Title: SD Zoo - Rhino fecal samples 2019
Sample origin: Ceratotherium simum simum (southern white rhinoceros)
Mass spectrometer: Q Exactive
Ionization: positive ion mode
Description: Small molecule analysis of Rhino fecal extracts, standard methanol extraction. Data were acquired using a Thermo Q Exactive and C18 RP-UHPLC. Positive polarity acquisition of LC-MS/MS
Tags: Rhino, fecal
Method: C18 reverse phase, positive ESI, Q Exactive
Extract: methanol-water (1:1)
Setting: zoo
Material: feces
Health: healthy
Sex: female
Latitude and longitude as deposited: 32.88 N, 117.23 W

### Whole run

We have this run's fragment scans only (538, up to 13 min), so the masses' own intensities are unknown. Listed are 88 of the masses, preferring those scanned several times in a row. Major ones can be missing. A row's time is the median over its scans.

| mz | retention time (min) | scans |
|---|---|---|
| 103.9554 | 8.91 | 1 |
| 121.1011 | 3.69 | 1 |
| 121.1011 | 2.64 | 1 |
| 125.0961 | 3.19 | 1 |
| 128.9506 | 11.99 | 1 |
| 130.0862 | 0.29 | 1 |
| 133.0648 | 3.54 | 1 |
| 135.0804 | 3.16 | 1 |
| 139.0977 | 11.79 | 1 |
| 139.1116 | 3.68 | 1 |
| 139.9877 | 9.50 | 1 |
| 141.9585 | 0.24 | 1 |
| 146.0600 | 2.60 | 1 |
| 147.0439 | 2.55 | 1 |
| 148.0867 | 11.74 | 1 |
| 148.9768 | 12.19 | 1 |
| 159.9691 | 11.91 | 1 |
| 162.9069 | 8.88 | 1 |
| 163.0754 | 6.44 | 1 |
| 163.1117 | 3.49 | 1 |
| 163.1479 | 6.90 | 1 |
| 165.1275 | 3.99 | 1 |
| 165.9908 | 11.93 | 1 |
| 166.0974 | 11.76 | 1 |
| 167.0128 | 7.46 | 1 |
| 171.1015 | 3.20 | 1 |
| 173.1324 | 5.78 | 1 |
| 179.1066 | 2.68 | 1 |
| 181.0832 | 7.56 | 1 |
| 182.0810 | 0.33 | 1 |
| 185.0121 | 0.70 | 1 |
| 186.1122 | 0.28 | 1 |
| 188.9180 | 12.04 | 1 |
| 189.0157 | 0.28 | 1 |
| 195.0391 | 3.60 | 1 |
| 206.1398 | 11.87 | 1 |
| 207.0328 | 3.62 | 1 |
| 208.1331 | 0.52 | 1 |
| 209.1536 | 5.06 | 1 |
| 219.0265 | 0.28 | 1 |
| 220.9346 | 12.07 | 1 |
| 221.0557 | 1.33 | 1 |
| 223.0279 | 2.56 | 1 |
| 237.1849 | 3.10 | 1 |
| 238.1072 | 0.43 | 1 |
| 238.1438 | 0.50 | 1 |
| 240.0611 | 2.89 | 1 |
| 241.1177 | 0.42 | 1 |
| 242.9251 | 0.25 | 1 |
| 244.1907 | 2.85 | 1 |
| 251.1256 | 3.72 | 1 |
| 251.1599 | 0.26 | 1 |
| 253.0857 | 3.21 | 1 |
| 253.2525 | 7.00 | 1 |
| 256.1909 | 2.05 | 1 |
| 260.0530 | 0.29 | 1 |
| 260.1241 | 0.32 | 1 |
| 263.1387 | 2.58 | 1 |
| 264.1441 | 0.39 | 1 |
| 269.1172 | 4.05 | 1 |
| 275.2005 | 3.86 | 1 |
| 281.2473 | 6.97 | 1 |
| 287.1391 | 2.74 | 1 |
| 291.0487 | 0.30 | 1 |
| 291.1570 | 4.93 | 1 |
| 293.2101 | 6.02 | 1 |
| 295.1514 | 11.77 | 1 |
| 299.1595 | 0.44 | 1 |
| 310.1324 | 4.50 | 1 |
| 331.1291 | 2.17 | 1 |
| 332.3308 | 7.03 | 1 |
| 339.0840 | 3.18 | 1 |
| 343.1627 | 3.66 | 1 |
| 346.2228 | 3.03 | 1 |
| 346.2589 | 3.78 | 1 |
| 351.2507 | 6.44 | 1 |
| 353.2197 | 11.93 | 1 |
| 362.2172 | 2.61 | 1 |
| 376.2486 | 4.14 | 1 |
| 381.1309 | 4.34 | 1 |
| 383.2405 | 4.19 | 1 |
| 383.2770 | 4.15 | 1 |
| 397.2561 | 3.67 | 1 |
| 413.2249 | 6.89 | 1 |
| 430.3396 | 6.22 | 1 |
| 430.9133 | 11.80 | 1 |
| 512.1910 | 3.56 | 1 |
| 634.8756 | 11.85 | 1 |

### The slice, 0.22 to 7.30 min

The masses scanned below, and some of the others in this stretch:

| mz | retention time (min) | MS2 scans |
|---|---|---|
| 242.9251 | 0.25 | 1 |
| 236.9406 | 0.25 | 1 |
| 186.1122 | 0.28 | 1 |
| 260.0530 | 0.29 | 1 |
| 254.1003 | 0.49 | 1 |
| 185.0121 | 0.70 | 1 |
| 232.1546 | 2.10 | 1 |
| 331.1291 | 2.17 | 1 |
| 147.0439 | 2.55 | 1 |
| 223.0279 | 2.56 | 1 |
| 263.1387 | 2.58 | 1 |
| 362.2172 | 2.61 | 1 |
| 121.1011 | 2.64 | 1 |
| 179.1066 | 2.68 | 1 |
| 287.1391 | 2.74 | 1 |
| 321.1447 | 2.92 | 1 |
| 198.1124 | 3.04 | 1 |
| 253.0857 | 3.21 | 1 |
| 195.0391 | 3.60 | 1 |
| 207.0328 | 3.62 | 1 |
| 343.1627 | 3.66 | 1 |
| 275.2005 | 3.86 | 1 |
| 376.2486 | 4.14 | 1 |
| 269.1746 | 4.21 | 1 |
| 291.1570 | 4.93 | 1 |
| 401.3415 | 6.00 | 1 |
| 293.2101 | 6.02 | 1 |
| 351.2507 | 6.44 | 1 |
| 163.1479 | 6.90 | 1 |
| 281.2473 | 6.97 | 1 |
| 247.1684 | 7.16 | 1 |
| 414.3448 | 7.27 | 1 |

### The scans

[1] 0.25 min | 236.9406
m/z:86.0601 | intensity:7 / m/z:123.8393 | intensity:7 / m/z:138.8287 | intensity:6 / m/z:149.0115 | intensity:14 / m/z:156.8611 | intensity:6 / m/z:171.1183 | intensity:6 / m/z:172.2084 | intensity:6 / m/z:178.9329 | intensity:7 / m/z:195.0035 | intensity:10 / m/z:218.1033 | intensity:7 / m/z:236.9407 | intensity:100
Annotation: Reads as inorganic or metal-containing ion. A better scan would help confirm this.

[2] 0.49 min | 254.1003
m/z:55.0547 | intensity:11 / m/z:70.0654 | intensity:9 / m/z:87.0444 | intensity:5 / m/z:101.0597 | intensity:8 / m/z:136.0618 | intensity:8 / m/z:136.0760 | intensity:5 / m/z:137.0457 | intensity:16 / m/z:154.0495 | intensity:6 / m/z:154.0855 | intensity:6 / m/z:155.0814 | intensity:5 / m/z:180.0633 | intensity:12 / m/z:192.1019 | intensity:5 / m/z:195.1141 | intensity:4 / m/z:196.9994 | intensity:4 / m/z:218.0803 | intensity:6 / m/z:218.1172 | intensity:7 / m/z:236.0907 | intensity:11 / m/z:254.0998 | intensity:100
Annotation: Mass differences fit H2O to 236.0907, 2 H2O to 218.0803. Low-mass fragments fit 154.0495 C7H8NO3+, 137.0457 C5H5N4O+, 136.0618 C5H6N5+, 101.0597 C5H9O2+, 87.0444 C4H7O2+, 70.0654 C4H8N+, 55.0547 C4H7+. Possible markers: 136.0618 (protonated adenine), 70.0654 (proline immonium).

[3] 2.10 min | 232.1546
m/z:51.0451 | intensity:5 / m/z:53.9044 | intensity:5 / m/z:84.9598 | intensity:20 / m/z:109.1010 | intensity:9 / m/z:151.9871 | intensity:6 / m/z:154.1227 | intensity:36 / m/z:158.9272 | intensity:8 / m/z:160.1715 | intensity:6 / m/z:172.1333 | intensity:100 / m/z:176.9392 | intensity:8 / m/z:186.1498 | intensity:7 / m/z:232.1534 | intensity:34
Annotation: Tentative composition C11H22NO4+. A better scan would help confirm this.
Peak formulas, by exact mass: 232.1534 precursor | 186.1498 C10H20NO2+ (CH2O2 lost) | 172.1333 C9H18NO2+ (C2H4O2 lost) | 154.1227 C9H16NO+ (C2H6O3 lost) | 109.1010 C8H13+

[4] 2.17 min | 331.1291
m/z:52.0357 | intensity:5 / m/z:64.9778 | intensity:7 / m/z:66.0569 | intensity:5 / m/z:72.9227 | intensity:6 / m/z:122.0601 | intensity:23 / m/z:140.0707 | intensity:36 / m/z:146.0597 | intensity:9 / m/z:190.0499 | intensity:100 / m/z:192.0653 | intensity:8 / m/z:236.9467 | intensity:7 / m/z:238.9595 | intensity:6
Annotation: Formula candidates: C17H19N2O5+, score 0.81. Top candidate: [M+H]+ of C17H18N2O5. If C17H19N2O5+: assigned ions: 192.0653 C10H10NO3+, 190.0499 C10H8NO3+, 146.0597 C9H8NO+, 140.0707 C7H10NO2+, 122.0601 C7H8NO+.

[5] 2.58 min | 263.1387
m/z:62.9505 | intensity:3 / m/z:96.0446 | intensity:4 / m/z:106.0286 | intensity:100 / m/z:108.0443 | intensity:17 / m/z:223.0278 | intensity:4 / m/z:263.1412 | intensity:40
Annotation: Likely formula C14H18N2O3 ([M+H]+, ion C14H19N2O3+).
Structure candidates for C14H18N2O3 [M+H]+, most likely first: ethyl 1-(pyridine-3-carbonyl)piperidine-4-carboxylate, CCOC(=O)C1CCN(C(=O)c2cccnc2)CC1, p=0.35 | methyl 2-[1-(pyridine-3-carbonyl)piperidin-2-yl]acetate, COC(=O)CC1CCCCN1C(=O)c1cccnc1, p=0.05 | ethyl 1-(pyridine-3-carbonyl)piperidine-3-carboxylate, CCOC(=O)C1CCCN(C(=O)c2cccnc2)C1, p=0.03 | not listed, p=0.57
Peak formulas, by exact mass: 263.1412 precursor | 108.0443 C6H6NO+ | 106.0286 C6H4NO+ | 96.0446 C5H6NO+

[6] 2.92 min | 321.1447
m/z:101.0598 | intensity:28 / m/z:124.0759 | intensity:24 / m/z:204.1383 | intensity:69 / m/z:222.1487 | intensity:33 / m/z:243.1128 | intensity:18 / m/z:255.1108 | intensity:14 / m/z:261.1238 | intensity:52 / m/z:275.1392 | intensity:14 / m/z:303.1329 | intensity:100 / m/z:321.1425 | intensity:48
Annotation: Composition C16H21N2O5+; not identified further.
Peak formulas, by exact mass: 321.1425 precursor | 275.1392 C15H19N2O3+ (CH2O2 lost) | 261.1238 C14H17N2O3+ (C2H4O2 lost) | 255.1108 C12H17NO5+• | 243.1128 C14H15N2O2+ (C2H6O3 lost) | 222.1487 C13H20NO2+ (C3HNO3 lost) | 204.1383 C13H18NO+ | 124.0759 C7H10NO+ | 101.0598 C5H9O2+

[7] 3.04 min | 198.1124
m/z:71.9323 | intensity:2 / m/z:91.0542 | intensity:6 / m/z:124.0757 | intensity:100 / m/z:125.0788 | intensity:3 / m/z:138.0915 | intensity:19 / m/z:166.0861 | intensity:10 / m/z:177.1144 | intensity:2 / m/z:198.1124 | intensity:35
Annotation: Likely formula C10H15NO3 ([M+H]+, ion C10H16NO3+).
Peak formulas, by exact mass: 198.1124 precursor | 166.0861 C9H12NO2+ (CH4O lost) | 138.0915 C8H12NO+ (C2H4O2 lost) | 124.0757 C7H10NO+ (C3H6O2 lost) | 91.0542 C7H7+

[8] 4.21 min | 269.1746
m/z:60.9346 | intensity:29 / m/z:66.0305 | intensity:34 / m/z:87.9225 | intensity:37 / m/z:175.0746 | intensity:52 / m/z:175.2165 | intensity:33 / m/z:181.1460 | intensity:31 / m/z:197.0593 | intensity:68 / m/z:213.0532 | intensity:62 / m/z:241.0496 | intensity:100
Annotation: Tentative composition C15H25O4+. Another ion of the same compound would help confirm this.

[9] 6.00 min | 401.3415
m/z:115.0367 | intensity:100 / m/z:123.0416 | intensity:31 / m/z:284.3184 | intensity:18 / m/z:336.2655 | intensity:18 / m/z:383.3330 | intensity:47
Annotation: Composition C27H45O2+; not identified further. A better scan would help confirm this.

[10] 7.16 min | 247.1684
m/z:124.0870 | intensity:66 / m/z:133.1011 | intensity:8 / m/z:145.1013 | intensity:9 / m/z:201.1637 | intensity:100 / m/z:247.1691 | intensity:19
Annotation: Tentative composition C16H23O2+.
Peak formulas, by exact mass: 247.1691 precursor | 201.1637 C15H21+ (CH2O2 lost) | 145.1013 C11H13+ | 133.1011 C10H13+

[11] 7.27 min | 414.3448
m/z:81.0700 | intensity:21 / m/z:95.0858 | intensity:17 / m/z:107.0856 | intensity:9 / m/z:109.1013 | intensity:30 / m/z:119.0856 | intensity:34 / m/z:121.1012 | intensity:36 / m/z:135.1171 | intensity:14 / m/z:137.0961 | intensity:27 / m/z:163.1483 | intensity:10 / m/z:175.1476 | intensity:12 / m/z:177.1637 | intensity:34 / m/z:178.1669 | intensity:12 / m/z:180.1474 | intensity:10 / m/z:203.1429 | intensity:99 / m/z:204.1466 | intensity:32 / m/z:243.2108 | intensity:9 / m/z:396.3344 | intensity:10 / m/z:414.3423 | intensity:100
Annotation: Mass differences fit H2O to 396.3344. Low-mass fragments fit 163.1483 C12H19+, 137.0961 C9H13O+, 135.1171 C10H15+, 121.1012 C9H13+, 119.0856 C9H11+, 109.1013 C8H13+, 107.0856 C8H11+, 95.0858 C7H11+, 81.0700 C6H9+.

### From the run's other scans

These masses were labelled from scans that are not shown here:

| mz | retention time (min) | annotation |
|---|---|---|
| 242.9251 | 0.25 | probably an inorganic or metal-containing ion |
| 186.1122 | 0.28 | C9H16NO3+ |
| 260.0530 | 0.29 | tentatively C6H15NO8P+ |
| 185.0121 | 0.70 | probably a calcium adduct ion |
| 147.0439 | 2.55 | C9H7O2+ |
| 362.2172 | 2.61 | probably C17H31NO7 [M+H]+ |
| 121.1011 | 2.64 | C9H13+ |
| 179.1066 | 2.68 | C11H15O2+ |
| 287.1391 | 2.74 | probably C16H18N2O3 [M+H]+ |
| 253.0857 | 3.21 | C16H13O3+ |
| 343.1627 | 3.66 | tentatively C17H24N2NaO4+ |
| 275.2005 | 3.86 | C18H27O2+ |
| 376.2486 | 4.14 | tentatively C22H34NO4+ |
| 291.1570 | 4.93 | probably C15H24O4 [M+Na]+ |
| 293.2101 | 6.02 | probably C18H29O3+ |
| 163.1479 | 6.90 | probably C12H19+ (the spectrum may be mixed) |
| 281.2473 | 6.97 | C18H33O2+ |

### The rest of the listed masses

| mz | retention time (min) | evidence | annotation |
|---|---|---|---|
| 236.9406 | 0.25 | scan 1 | probably an inorganic or metal-containing ion |
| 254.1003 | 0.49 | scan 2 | unknown |
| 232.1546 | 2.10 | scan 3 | tentatively C11H22NO4+ |
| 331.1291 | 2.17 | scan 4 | unknown |
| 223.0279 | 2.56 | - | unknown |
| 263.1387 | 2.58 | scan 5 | probably C14H18N2O3 [M+H]+ |
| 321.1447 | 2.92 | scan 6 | C16H21N2O5+ |
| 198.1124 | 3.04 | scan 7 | probably C10H15NO3 [M+H]+ |
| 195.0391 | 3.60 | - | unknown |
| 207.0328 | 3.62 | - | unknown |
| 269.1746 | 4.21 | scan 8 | tentatively C15H25O4+ |
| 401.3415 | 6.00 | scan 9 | probably C27H45O2+ |
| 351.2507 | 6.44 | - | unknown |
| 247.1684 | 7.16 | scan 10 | tentatively C16H23O2+ |
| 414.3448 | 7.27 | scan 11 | unknown |